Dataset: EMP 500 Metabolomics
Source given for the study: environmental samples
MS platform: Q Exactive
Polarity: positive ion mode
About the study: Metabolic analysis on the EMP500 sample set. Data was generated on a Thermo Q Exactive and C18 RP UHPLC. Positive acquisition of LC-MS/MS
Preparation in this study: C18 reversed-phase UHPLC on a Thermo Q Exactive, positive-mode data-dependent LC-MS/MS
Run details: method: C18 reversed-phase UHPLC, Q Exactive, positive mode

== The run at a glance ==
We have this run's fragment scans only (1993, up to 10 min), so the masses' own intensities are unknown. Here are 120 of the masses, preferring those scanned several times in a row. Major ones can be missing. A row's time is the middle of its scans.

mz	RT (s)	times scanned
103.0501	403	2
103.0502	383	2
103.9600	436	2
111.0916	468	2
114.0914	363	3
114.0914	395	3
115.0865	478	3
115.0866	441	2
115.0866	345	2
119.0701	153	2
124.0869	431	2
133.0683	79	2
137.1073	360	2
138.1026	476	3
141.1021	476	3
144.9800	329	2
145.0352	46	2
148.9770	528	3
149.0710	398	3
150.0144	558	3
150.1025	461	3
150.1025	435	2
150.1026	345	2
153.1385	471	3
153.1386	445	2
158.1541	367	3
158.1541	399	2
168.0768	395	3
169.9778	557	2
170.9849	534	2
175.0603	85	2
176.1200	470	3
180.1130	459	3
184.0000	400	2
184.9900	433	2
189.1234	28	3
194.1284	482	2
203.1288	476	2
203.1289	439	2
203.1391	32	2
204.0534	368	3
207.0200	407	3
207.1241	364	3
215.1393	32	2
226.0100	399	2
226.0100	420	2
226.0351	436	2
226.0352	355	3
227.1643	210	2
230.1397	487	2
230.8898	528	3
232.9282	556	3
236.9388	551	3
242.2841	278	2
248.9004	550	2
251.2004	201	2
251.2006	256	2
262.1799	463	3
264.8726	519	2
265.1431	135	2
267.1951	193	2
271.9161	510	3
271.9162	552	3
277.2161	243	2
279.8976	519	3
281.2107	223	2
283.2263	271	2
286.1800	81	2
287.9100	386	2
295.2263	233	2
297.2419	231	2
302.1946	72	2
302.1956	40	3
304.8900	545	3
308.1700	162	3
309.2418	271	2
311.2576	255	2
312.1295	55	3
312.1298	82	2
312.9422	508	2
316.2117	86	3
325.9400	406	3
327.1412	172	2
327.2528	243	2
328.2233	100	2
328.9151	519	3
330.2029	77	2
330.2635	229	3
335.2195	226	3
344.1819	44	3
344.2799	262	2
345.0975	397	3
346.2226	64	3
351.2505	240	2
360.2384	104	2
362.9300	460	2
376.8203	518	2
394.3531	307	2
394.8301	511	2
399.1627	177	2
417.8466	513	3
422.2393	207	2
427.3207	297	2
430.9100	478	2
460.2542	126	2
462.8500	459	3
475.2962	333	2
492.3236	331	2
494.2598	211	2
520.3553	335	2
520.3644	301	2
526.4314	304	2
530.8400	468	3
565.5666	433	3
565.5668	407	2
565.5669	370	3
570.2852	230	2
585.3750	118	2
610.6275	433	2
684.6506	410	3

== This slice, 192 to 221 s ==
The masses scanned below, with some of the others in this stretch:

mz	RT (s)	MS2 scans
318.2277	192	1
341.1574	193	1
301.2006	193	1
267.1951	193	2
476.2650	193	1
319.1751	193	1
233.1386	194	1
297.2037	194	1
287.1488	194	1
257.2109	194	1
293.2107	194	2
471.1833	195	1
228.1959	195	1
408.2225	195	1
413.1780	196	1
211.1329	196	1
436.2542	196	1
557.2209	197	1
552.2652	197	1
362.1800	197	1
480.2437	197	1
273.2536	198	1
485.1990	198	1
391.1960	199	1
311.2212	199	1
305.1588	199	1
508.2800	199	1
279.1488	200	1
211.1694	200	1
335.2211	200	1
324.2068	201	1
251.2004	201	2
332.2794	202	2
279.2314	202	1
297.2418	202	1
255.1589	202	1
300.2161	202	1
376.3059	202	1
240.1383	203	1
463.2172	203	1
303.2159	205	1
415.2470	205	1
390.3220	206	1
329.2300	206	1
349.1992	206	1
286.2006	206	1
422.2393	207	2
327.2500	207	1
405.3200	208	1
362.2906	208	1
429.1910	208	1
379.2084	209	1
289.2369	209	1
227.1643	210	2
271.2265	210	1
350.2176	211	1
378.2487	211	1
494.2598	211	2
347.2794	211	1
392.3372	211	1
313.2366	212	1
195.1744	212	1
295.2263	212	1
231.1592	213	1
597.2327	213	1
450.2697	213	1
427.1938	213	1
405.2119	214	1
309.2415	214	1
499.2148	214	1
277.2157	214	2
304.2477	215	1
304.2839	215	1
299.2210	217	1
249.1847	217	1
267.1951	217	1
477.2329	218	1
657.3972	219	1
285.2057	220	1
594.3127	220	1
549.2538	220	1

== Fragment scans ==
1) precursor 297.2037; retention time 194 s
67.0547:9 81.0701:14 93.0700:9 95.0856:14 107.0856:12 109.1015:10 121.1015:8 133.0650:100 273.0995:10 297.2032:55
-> Small ions: 95.0856 C7H11+, 93.0700 C7H9+, 81.0701 C6H9+, 67.0547 C5H7+. No formula scored well. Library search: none.

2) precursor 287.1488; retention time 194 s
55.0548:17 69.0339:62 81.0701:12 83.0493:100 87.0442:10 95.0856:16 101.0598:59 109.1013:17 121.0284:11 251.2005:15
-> Composition C14H23O6+; not identified further. Estimated probability 0.99.
Peak formulas, by exact mass: 55.0548: C4H7+; 69.0339: C4H5O+; 81.0701: C6H9+; 83.0493: C5H7O+; 87.0442: C4H7O2+; 95.0856: C7H11+; 101.0598: C5H9O2+; 109.1013: C8H13+; 121.0284: C7H5O2+

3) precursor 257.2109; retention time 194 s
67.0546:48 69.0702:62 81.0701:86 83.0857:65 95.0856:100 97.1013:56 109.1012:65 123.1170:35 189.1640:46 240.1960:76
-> Likely formula C15H28O3 ([M+H]+, ion C15H29O3+). Estimated probability 0.94.
Possible structures for C15H28O3 [M+H]+ (probability): methyl 12-oxotetradecanoate, CCC(=O)CCCCCCCCCCC(=O)OC (15%); other (85%)
Peak formulas, by exact mass: 67.0546: C5H7+; 69.0702: C5H9+; 81.0701: C6H9+; 83.0857: C6H11+; 95.0856: C7H11+; 97.1013: C7H13+; 109.1012: C8H13+; 123.1170: C9H15+; 189.1640: C14H21+

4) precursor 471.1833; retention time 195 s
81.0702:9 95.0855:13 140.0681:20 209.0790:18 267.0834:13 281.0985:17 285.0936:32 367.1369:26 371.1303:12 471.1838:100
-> Likely formula C20H32O11 ([M+Na]+, ion C20H32NaO11+). Another ion of the same compound would help confirm this. Estimated probability 0.92.
Peak formulas, by exact mass: 81.0702: C6H9+; 95.0855: C7H11+; 209.0790: C9H14NaO4+; 267.0834: C11H16NaO6+; 281.0985: C12H18NaO6+; 285.0936: C11H18NaO7+; 367.1369: C16H24NaO8+; 371.1303: C15H24NaO9+; 471.1838: precursor

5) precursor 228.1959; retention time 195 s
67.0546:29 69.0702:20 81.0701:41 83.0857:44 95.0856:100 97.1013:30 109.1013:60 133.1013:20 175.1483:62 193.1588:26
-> Composition C13H26NO2+; not identified further. Estimated probability 1.00.
Peak formulas, by exact mass: 67.0546: C5H7+; 69.0702: C5H9+; 81.0701: C6H9+; 83.0857: C6H11+; 95.0856: C7H11+; 97.1013: C7H13+; 109.1013: C8H13+; 133.1013: C10H13+; 175.1483: C13H19+; 193.1588: C13H21O+

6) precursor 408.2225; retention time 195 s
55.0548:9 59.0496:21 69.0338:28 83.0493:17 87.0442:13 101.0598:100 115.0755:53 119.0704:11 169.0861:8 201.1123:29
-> Likely formula C18H30O9 ([M+NH4]+, ion C18H34NO9+). Estimated probability 0.94.
Peak formulas, by exact mass: 55.0548: C4H7+; 59.0496: C3H7O+; 69.0338: C4H5O+; 83.0493: C5H7O+; 87.0442: C4H7O2+; 101.0598: C5H9O2+; 115.0755: C6H11O2+; 119.0704: C5H11O3+; 169.0861: C9H13O3+; 201.1123: C10H17O4+

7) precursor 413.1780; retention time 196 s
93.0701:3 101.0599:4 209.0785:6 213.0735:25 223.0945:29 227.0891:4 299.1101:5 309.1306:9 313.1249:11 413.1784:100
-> Elutes with scan 6, and the two masses fit one molecule, C18H30O9, as [M+NH4]+ there and [M+Na]+ here. That would make the ion C18H30NaO9+.
Possible structures for C18H30O9 [M+Na]+ (probability): CCOC(=O)CC(C)OC(=O)CC(C)OC(=O)CC(C)OC(=O)CC(C)O (in silico) (19%); other (81%)
Peak formulas, by exact mass: 93.0701: C7H9+; 101.0599: C5H9O2+; 209.0785: C9H14NaO4+; 213.0735: C8H14NaO5+; 223.0945: C10H16NaO4+; 227.0891: C9H16NaO5+; 299.1101: C12H20NaO7+; 309.1306: C14H22NaO6+; 313.1249: C13H22NaO7+; 413.1784: precursor

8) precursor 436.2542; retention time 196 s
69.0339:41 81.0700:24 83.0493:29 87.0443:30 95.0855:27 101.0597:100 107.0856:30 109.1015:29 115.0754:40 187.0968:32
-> Tentative composition C20H38NO9+. Estimated probability 0.82.
Peak formulas, by exact mass: 69.0339: C4H5O+; 81.0700: C6H9+; 83.0493: C5H7O+; 87.0443: C4H7O2+; 95.0855: C7H11+; 101.0597: C5H9O2+; 107.0856: C8H11+; 109.1015: C8H13+; 115.0754: C6H11O2+; 187.0968: C9H15O4+

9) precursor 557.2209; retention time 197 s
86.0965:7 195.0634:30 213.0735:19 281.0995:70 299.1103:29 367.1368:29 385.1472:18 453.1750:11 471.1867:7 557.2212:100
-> [M+Na]+ of C24H38O13, probably CC(O)CC(=O)OC(C)CC(=O)OC(C)CC(=O)OC(C)CC(=O)OC(C)CC(=O)OC(C)CC(=O)O. Estimated probability 0.77.
Possible structures for C24H38O13 [M+Na]+ (probability): CC(O)CC(=O)OC(C)CC(=O)OC(C)CC(=O)OC(C)CC(=O)OC(C)CC(=O)OC(C)CC(=O)O (77%); other (23%)
Peak formulas, by exact mass: 195.0634: C8H12NaO4+; 213.0735: C8H14NaO5+; 281.0995: C12H18NaO6+; 299.1103: C12H20NaO7+; 367.1368: C16H24NaO8+; 385.1472: C16H26NaO9+; 557.2212: precursor

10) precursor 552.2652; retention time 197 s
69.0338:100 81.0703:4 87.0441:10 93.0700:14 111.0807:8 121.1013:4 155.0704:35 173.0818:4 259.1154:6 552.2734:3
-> Comes out with scan 9, and the two masses fit one molecule, C24H38O13, as [M+Na]+ there and [M+NH4]+ here. [M+NH4]+ of C24H38O13, probably CC(O)CC(=O)OC(C)CC(=O)OC(C)CC(=O)OC(C)CC(=O)OC(C)CC(=O)OC(C)CC(=O)O. Estimated probability 0.75.
Possible structures for C24H38O13 [M+NH4]+ (probability): CC(O)CC(=O)OC(C)CC(=O)OC(C)CC(=O)OC(C)CC(=O)OC(C)CC(=O)OC(C)CC(=O)O (75%); other (25%)
Peak formulas, by exact mass: 69.0338: C4H5O+; 81.0703: C6H9+; 87.0441: C4H7O2+; 93.0700: C7H9+; 111.0807: C7H11O+; 121.1013: C9H13+; 155.0704: C8H11O3+; 173.0818: C8H13O4+

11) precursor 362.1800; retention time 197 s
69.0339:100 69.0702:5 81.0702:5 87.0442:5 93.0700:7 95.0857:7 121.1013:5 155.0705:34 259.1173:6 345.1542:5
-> Likely formula C16H24O8 ([M+NH4]+, ion C16H28NO8+). Estimated probability 0.94.
Possible structures for C16H24O8 [M+NH4]+ (probability): CC1CC(=O)OC(C)CC(=O)OC(C)CC(=O)OC(C)CC(=O)O1 (48%); CC=CC(=O)OC(C)CC(=O)OC(C)CC(=O)OC(C)CC(=O)O (in silico) (3%); other (49%)
Peak formulas, by exact mass: 69.0339: C4H5O+; 69.0702: C5H9+; 81.0702: C6H9+; 87.0442: C4H7O2+; 93.0700: C7H9+; 95.0857: C7H11+; 121.1013: C9H13+; 155.0705: C8H11O3+; 259.1173: C12H19O6+; 345.1542: C16H25O8+

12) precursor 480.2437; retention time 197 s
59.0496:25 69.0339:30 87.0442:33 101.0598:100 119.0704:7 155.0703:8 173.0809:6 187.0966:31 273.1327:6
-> Likely formula C21H34O11 ([M+NH4]+, ion C21H38NO11+). Estimated probability 0.99.
Possible structures for C21H34O11 [M+NH4]+ (probability): COC(=O)CC(C)OC(=O)CC(C)OC(=O)CC(C)OC(=O)CC(C)OC(=O)CC(C)O (in silico) (12%); COC(C)CC(=O)OC(C)CC(=O)OC(C)CC(=O)OC(C)CC(=O)OC(C)CC(=O)O (in silico) (5%); other (83%)
Peak formulas, by exact mass: 59.0496: C3H7O+; 69.0339: C4H5O+; 87.0442: C4H7O2+; 101.0598: C5H9O2+; 119.0704: C5H11O3+; 155.0703: C8H11O3+; 173.0809: C8H13O4+; 187.0966: C9H15O4+; 273.1327: C13H21O6+

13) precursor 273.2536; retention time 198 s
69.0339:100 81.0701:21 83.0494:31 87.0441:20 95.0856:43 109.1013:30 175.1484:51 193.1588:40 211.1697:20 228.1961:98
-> Losses from the precursor: C2H7N to 228.1961. Small ions: 109.1013 C8H13+, 95.0856 C7H11+, 87.0441 C4H7O2+, 81.0701 C6H9+, 69.0339 C4H5O+. Formula candidates: C15H33N2O2+, score 0.29. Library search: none.

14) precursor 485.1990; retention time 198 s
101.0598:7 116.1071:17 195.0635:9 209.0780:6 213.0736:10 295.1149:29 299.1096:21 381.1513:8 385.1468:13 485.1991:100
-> Appears at about the same time as scan 12, and the two masses fit one molecule, C21H34O11, as [M+NH4]+ there and [M+Na]+ here. The ion is then C21H34NaO11+.
Possible structures for C21H34O11 [M+Na]+ (probability): COC(=O)CC(C)OC(=O)CC(C)OC(=O)CC(C)OC(=O)CC(C)OC(=O)CC(C)O (in silico) (23%); other (77%)
Peak formulas, by exact mass: 101.0598: C5H9O2+; 195.0635: C8H12NaO4+; 209.0780: C9H14NaO4+; 213.0736: C8H14NaO5+; 295.1149: C13H20NaO6+; 299.1096: C12H20NaO7+; 381.1513: C17H26NaO8+; 385.1468: C16H26NaO9+; 485.1991: precursor

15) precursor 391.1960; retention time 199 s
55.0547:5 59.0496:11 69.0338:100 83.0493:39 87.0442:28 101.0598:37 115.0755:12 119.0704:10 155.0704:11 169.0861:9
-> Elutes with scan 6, and the two masses fit one molecule, C18H30O9, as [M+NH4]+ there and [M+H]+ here. That would make the ion C18H31O9+.
Peak formulas, by exact mass: 55.0547: C4H7+; 59.0496: C3H7O+; 69.0338: C4H5O+; 83.0493: C5H7O+; 87.0442: C4H7O2+; 101.0598: C5H9O2+; 115.0755: C6H11O2+; 119.0704: C5H11O3+; 155.0704: C8H11O3+; 169.0861: C9H13O3+

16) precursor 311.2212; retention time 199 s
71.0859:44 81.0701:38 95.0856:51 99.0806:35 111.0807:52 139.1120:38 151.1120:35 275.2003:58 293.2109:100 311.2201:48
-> Composition C18H31O4+; not identified further. Estimated probability 1.00.
Peak formulas, by exact mass: 71.0859: C5H11+; 81.0701: C6H9+; 95.0856: C7H11+; 99.0806: C6H11O+; 111.0807: C7H11O+; 139.1120: C9H15O+; 151.1120: C10H15O+; 275.2003: C18H27O2+; 293.2109: C18H29O3+; 311.2201: precursor

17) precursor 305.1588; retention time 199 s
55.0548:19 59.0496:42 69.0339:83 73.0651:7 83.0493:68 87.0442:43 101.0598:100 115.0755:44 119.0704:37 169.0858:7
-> Likely formula C14H24O7 ([M+H]+, ion C14H25O7+). Estimated probability 0.82.
Peak formulas, by exact mass: 55.0548: C4H7+; 59.0496: C3H7O+; 69.0339: C4H5O+; 73.0651: C4H9O+; 83.0493: C5H7O+; 87.0442: C4H7O2+; 101.0598: C5H9O2+; 115.0755: C6H11O2+; 119.0704: C5H11O3+; 169.0858: C9H13O3+

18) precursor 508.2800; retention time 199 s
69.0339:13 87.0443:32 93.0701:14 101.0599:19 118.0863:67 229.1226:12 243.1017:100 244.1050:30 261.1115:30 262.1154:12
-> Small ions: 118.0863 C5H12NO2+, 101.0599 C5H9O2+, 93.0701 C7H9+, 87.0443 C4H7O2+, 69.0339 C4H5O+. Formula candidates: C29H38N3O5+, score 0.16. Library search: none.

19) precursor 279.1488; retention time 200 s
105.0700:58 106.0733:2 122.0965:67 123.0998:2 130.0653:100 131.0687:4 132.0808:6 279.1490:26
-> Composition C18H19N2O+; not identified further. Estimated probability 1.00.
Peak formulas, by exact mass: 105.0700: C8H9+; 122.0965: C8H12N+; 130.0653: C9H8N+; 132.0808: C9H10N+; 279.1490: precursor

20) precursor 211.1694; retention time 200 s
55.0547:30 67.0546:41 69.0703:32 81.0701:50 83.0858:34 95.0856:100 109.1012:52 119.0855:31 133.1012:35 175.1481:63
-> Composition C13H23O2+; not identified further. Estimated probability 1.00.
Peak formulas, by exact mass: 55.0547: C4H7+; 67.0546: C5H7+; 69.0703: C5H9+; 81.0701: C6H9+; 83.0858: C6H11+; 95.0856: C7H11+; 109.1012: C8H13+; 133.1012: C10H13+; 175.1481: C13H19+

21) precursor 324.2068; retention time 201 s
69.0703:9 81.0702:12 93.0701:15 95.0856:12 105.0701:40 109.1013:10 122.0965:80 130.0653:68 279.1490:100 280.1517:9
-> Tentative composition C20H26N3O+. Estimated probability 0.81.
Peak formulas, by exact mass: 69.0703: C5H9+; 81.0702: C6H9+; 93.0701: C7H9+; 95.0856: C7H11+; 105.0701: C8H9+; 109.1013: C8H13+; 122.0965: C8H12N+; 130.0653: C9H8N+; 279.1490: C18H19N2O+

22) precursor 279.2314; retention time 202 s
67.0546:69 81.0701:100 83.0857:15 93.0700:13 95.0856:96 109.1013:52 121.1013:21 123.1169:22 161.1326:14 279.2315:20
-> Composition C18H31O2+; not identified further. Possibly formed in the source. Estimated probability 1.00.
Peak formulas, by exact mass: 67.0546: C5H7+; 81.0701: C6H9+; 83.0857: C6H11+; 93.0700: C7H9+; 95.0856: C7H11+; 109.1013: C8H13+; 121.1013: C9H13+; 123.1169: C9H15+; 161.1326: C12H17+; 279.2315: precursor

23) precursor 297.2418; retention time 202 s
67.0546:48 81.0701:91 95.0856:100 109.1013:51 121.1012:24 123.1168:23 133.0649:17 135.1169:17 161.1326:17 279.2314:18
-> Tentatively the lipid FA 18:1;O2 (C18H34O4, [M+H-H2O]+). Estimated probability 0.55.
Peak formulas, by exact mass: 67.0546: C5H7+; 81.0701: C6H9+; 95.0856: C7H11+; 109.1013: C8H13+; 121.1012: C9H13+; 123.1168: C9H15+; 133.0649: C9H9O+; 135.1169: C10H15+; 161.1326: C12H17+; 279.2314: C18H31O2+

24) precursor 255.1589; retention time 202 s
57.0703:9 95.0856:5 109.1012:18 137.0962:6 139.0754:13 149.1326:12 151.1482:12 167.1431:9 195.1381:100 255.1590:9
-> Composition C14H23O4+; not identified further. Estimated probability 0.99.
Peak formulas, by exact mass: 57.0703: C4H9+; 95.0856: C7H11+; 109.1012: C8H13+; 137.0962: C9H13O+; 139.0754: C8H11O2+; 149.1326: C11H17+; 151.1482: C11H19+; 167.1431: C11H19O+; 195.1381: C12H19O2+; 255.1590: precursor

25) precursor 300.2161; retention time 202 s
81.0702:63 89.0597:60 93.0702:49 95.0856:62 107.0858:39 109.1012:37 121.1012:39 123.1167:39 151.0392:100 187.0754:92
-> Composition C16H30NO4+; not identified further. Estimated probability 0.99.
Peak formulas, by exact mass: 81.0702: C6H9+; 93.0702: C7H9+; 95.0856: C7H11+; 107.0858: C8H11+; 109.1012: C8H13+; 121.1012: C9H13+; 123.1167: C9H15+; 151.0392: C8H7O3+

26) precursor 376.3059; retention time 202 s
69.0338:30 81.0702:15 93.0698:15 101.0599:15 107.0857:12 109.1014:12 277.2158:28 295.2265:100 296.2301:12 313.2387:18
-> Tentative composition C20H42NO5+. Estimated probability 0.58.
Peak formulas, by exact mass: 69.0338: C4H5O+; 81.0702: C6H9+; 93.0698: C7H9+; 101.0599: C5H9O2+; 107.0857: C8H11+; 109.1014: C8H13+; 277.2158: C18H29O2+; 295.2265: C18H31O3+; 313.2387: C18H33O4+

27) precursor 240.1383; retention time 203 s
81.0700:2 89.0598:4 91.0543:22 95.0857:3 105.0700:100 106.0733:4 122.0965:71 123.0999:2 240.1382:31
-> Composition C16H18NO+; not identified further. Estimated probability 1.00. Likely class: Benzene and substituted derivatives.
Peak formulas, by exact mass: 91.0543: C7H7+; 105.0700: C8H9+; 122.0965: C8H12N+; 240.1382: precursor

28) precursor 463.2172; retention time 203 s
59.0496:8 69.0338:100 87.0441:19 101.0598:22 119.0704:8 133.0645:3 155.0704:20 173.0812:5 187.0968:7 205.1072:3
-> Composition C21H35O11+; not identified further. Estimated probability 0.99.
Peak formulas, by exact mass: 59.0496: C3H7O+; 69.0338: C4H5O+; 87.0441: C4H7O2+; 101.0598: C5H9O2+; 119.0704: C5H11O3+; 155.0704: C8H11O3+; 173.0812: C8H13O4+; 187.0968: C9H15O4+

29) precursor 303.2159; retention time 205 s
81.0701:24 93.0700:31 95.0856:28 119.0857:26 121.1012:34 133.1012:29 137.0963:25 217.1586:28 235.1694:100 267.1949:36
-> Tentative composition C16H31O5+. Estimated probability 0.86.
Peak formulas, by exact mass: 81.0701: C6H9+; 93.0700: C7H9+; 95.0856: C7H11+; 119.0857: C9H11+; 121.1012: C9H13+; 133.1012: C10H13+; 137.0963: C9H13O+; 217.1586: C15H21O+; 235.1694: C15H23O2+; 267.1949: C16H27O3+

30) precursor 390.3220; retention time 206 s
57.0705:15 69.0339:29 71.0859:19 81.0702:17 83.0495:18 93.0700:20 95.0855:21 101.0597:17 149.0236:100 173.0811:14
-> Likely formula C21H40O5 ([M+NH4]+, ion C21H44NO5+). This scan alone may not settle the call. Estimated probability 0.70.
Peak formulas, by exact mass: 57.0705: C4H9+; 69.0339: C4H5O+; 71.0859: C5H11+; 81.0702: C6H9+; 83.0495: C5H7O+; 93.0700: C7H9+; 95.0855: C7H11+; 101.0597: C5H9O2+; 173.0811: C8H13O4+

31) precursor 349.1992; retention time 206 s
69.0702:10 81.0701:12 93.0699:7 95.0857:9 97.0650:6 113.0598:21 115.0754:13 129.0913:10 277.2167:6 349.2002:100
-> Likely formula C20H28O5 ([M+H]+, ion C20H29O5+). This scan alone may not settle the call. Estimated probability 0.72.
Peak formulas, by exact mass: 69.0702: C5H9+; 81.0701: C6H9+; 93.0699: C7H9+; 95.0857: C7H11+; 97.0650: C6H9O+; 113.0598: C6H9O2+; 115.0754: C6H11O2+; 129.0913: C7H13O2+; 277.2167: C18H29O2+; 349.2002: precursor

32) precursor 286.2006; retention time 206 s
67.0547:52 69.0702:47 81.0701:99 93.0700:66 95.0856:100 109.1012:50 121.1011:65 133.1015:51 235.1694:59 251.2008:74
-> Likely formula C15H24O4 ([M+NH4]+, ion C15H28NO4+). Estimated probability 0.85.
Peak formulas, by exact mass: 67.0547: C5H7+; 69.0702: C5H9+; 81.0701: C6H9+; 93.0700: C7H9+; 95.0856: C7H11+; 109.1012: C8H13+; 121.1011: C9H13+; 133.1015: C10H13+

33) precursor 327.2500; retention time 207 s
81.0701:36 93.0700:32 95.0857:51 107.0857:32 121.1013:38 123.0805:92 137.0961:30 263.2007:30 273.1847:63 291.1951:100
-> Small ions: 121.1013 C9H13+, 107.0857 C8H11+, 95.0857 C7H11+, 93.0700 C7H9+, 81.0701 C6H9+. No formula scored well. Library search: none.

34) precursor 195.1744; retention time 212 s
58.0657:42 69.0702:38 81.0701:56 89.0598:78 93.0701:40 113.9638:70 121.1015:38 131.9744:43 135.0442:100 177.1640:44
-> Composition C13H23O+; not identified further. Estimated probability 0.99.
Peak formulas, by exact mass: 69.0702: C5H9+; 81.0701: C6H9+; 93.0701: C7H9+; 121.1015: C9H13+; 177.1640: C13H21+

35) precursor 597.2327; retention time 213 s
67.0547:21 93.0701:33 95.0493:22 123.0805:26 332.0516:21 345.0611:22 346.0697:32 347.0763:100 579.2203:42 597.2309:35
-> Small ions: 93.0701 C7H9+, 67.0547 C5H7+. No formula scored well. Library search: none.

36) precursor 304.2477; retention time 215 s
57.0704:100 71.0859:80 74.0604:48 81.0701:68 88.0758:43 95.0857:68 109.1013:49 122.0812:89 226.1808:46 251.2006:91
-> Tentative composition C16H34NO4+. Estimated probability 0.66.
Peak formulas, by exact mass: 57.0704: C4H9+; 71.0859: C5H11+; 74.0604: C3H8NO+; 81.0701: C6H9+; 88.0758: C4H10NO+; 95.0857: C7H11+; 109.1013: C8H13+; 122.0812: C4H12NO3+; 226.1808: C13H24NO2+; 251.2006: C16H27O2+

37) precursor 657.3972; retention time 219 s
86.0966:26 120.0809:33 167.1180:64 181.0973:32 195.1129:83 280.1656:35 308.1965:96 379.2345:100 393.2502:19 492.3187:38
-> Tentative composition C34H53N6O7+. Estimated probability 0.61.
Peak formulas, by exact mass: 86.0966: C5H12N+; 120.0809: C8H10N+; 167.1180: C9H15N2O+; 181.0973: C9H13N2O2+; 195.1129: C10H15N2O2+; 280.1656: C14H22N3O3+; 308.1965: C16H26N3O3+; 379.2345: C19H31N4O4+; 393.2502: C20H33N4O4+; 492.3187: C25H42N5O5+

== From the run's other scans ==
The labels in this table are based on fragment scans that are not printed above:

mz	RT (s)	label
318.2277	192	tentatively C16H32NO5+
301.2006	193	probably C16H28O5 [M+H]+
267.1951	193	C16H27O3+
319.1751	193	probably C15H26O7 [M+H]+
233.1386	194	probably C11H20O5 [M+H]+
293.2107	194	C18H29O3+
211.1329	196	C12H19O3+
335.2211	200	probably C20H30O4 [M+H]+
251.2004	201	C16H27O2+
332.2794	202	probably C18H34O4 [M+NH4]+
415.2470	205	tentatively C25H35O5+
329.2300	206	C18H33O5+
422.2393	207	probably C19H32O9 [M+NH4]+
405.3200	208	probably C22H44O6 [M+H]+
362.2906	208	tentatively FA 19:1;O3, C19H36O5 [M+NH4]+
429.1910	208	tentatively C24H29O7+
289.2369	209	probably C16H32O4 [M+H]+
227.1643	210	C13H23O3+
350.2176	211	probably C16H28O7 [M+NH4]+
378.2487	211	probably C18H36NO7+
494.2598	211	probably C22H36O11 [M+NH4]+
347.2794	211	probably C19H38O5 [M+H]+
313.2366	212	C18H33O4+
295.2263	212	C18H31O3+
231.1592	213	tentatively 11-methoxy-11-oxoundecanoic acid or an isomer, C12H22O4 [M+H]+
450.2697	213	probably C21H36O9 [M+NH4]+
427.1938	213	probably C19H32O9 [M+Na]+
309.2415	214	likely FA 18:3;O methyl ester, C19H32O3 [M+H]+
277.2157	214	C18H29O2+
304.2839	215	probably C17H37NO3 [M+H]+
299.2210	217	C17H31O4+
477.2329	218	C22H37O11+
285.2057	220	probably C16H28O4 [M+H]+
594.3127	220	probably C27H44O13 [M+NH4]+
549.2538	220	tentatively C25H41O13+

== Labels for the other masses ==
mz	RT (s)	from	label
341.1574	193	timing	probably [M+Na]+ of the molecule that gives 319.1751 (C15H26O7)
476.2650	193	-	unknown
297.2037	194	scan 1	unknown
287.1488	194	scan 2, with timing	probably [M+H-H2O]+ of the molecule that gives 305.1588 (C14H24O7)
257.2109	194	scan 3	probably C15H28O3 [M+H]+
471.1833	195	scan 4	probably C20H32O11 [M+Na]+
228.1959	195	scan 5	C13H26NO2+
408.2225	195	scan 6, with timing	probably [M+NH4]+ of the molecule that gives 391.1960 (C18H30O9)
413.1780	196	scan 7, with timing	probably [M+Na]+ of the molecule that gives 391.1960 (C18H30O9)
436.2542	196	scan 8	tentatively C20H38NO9+
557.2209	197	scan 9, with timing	probably [M+Na]+ of the molecule that gives 552.2652 (C24H38O13), usually a lab contaminant
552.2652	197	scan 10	likely CC(O)CC(=O)OC(C)CC(=O)OC(C)CC(=O)OC(C)CC(=O)OC(C)CC(=O)OC(C)CC(=O)O, C24H38O13 [M+NH4]+, usually a lab contaminant
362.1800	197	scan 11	probably C16H24O8 [M+NH4]+
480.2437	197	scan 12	probably C21H34O11 [M+NH4]+
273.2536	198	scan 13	unknown
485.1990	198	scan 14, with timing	probably [M+Na]+ of the molecule that gives 480.2437 (C21H34O11)
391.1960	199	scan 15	probably C18H30O9 [M+H]+
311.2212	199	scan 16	C18H31O4+
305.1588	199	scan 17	probably C14H24O7 [M+H]+
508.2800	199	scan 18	unknown
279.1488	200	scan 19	C18H19N2O+
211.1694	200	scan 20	C13H23O2+
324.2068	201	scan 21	tentatively C20H26N3O+
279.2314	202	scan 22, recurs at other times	C18H31O2+ (perhaps background, or a peak's tail)
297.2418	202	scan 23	tentatively FA 18:1;O2, C18H34O4 [M+H-H2O]+
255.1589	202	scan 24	C14H23O4+
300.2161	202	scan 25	C16H30NO4+
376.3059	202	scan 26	tentatively C20H42NO5+
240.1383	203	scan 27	C16H18NO+
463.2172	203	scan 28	C21H35O11+
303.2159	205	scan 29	tentatively C16H31O5+
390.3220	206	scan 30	probably C21H40O5 [M+NH4]+
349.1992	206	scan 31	probably C20H28O5 [M+H]+
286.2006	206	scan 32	probably C15H24O4 [M+NH4]+
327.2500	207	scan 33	unknown
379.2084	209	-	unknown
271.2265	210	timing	probably [M+H-H2O]+ of the molecule that gives 289.2369 (C16H32O4)
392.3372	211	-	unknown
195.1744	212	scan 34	C13H23O+
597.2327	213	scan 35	unknown
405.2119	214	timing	probably [M+H]+ of the molecule that gives 427.1938 (C19H32O9)
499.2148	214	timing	probably [M+Na]+ of the molecule that gives 494.2598 (C22H36O11)
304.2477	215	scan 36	tentatively C16H34NO4+
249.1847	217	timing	probably [M+H-2H2O]+ of the molecule that gives 285.2057 (C16H28O4)
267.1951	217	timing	probably [M+H-H2O]+ of the molecule that gives 285.2057 (C16H28O4)
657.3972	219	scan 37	tentatively C34H53N6O7+

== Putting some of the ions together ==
- At 193 s, 2 masses probably come from one molecule, C15H26O7: 319.1751 [M+H]+ and 341.1574 [M+Na]+.
- At 197 s, 2 masses probably come from one molecule, likely CC(O)CC(=O)OC(C)CC(=O)OC(C)CC(=O)OC(C)CC(=O)OC(C)CC(=O)OC(C)CC(=O)O (C24H38O13), usually a lab contaminant: 552.2652 [M+NH4]+ and 557.2209 [M+Na]+.
- At 197 s, 2 masses probably come from one molecule, C21H34O11: 480.2437 [M+NH4]+ and 485.1990 [M+Na]+.
- At 199 s, 3 masses probably come from one molecule, C18H30O9: 391.1960 [M+H]+, 413.1780 [M+Na]+ and 408.2225 [M+NH4]+.
- At 199 s, 2 masses probably come from one molecule, C14H24O7: 305.1588 [M+H]+ and 287.1488 [M+H-H2O]+.
- At 209 s, 2 masses probably come from one molecule, C16H32O4: 289.2369 [M+H]+ and 271.2265 [M+H-H2O]+.
- At 211 s, 2 masses probably come from one molecule, C22H36O11: 494.2598 [M+NH4]+ and 499.2148 [M+Na]+.
- At 213 s, 2 masses probably come from one molecule, C19H32O9: 427.1938 [M+Na]+ and 405.2119 [M+H]+.
- At 220 s, 3 masses probably come from one molecule, C16H28O4: 285.2057 [M+H]+, 267.1951 [M+H-H2O]+ and 249.1847 [M+H-2H2O]+.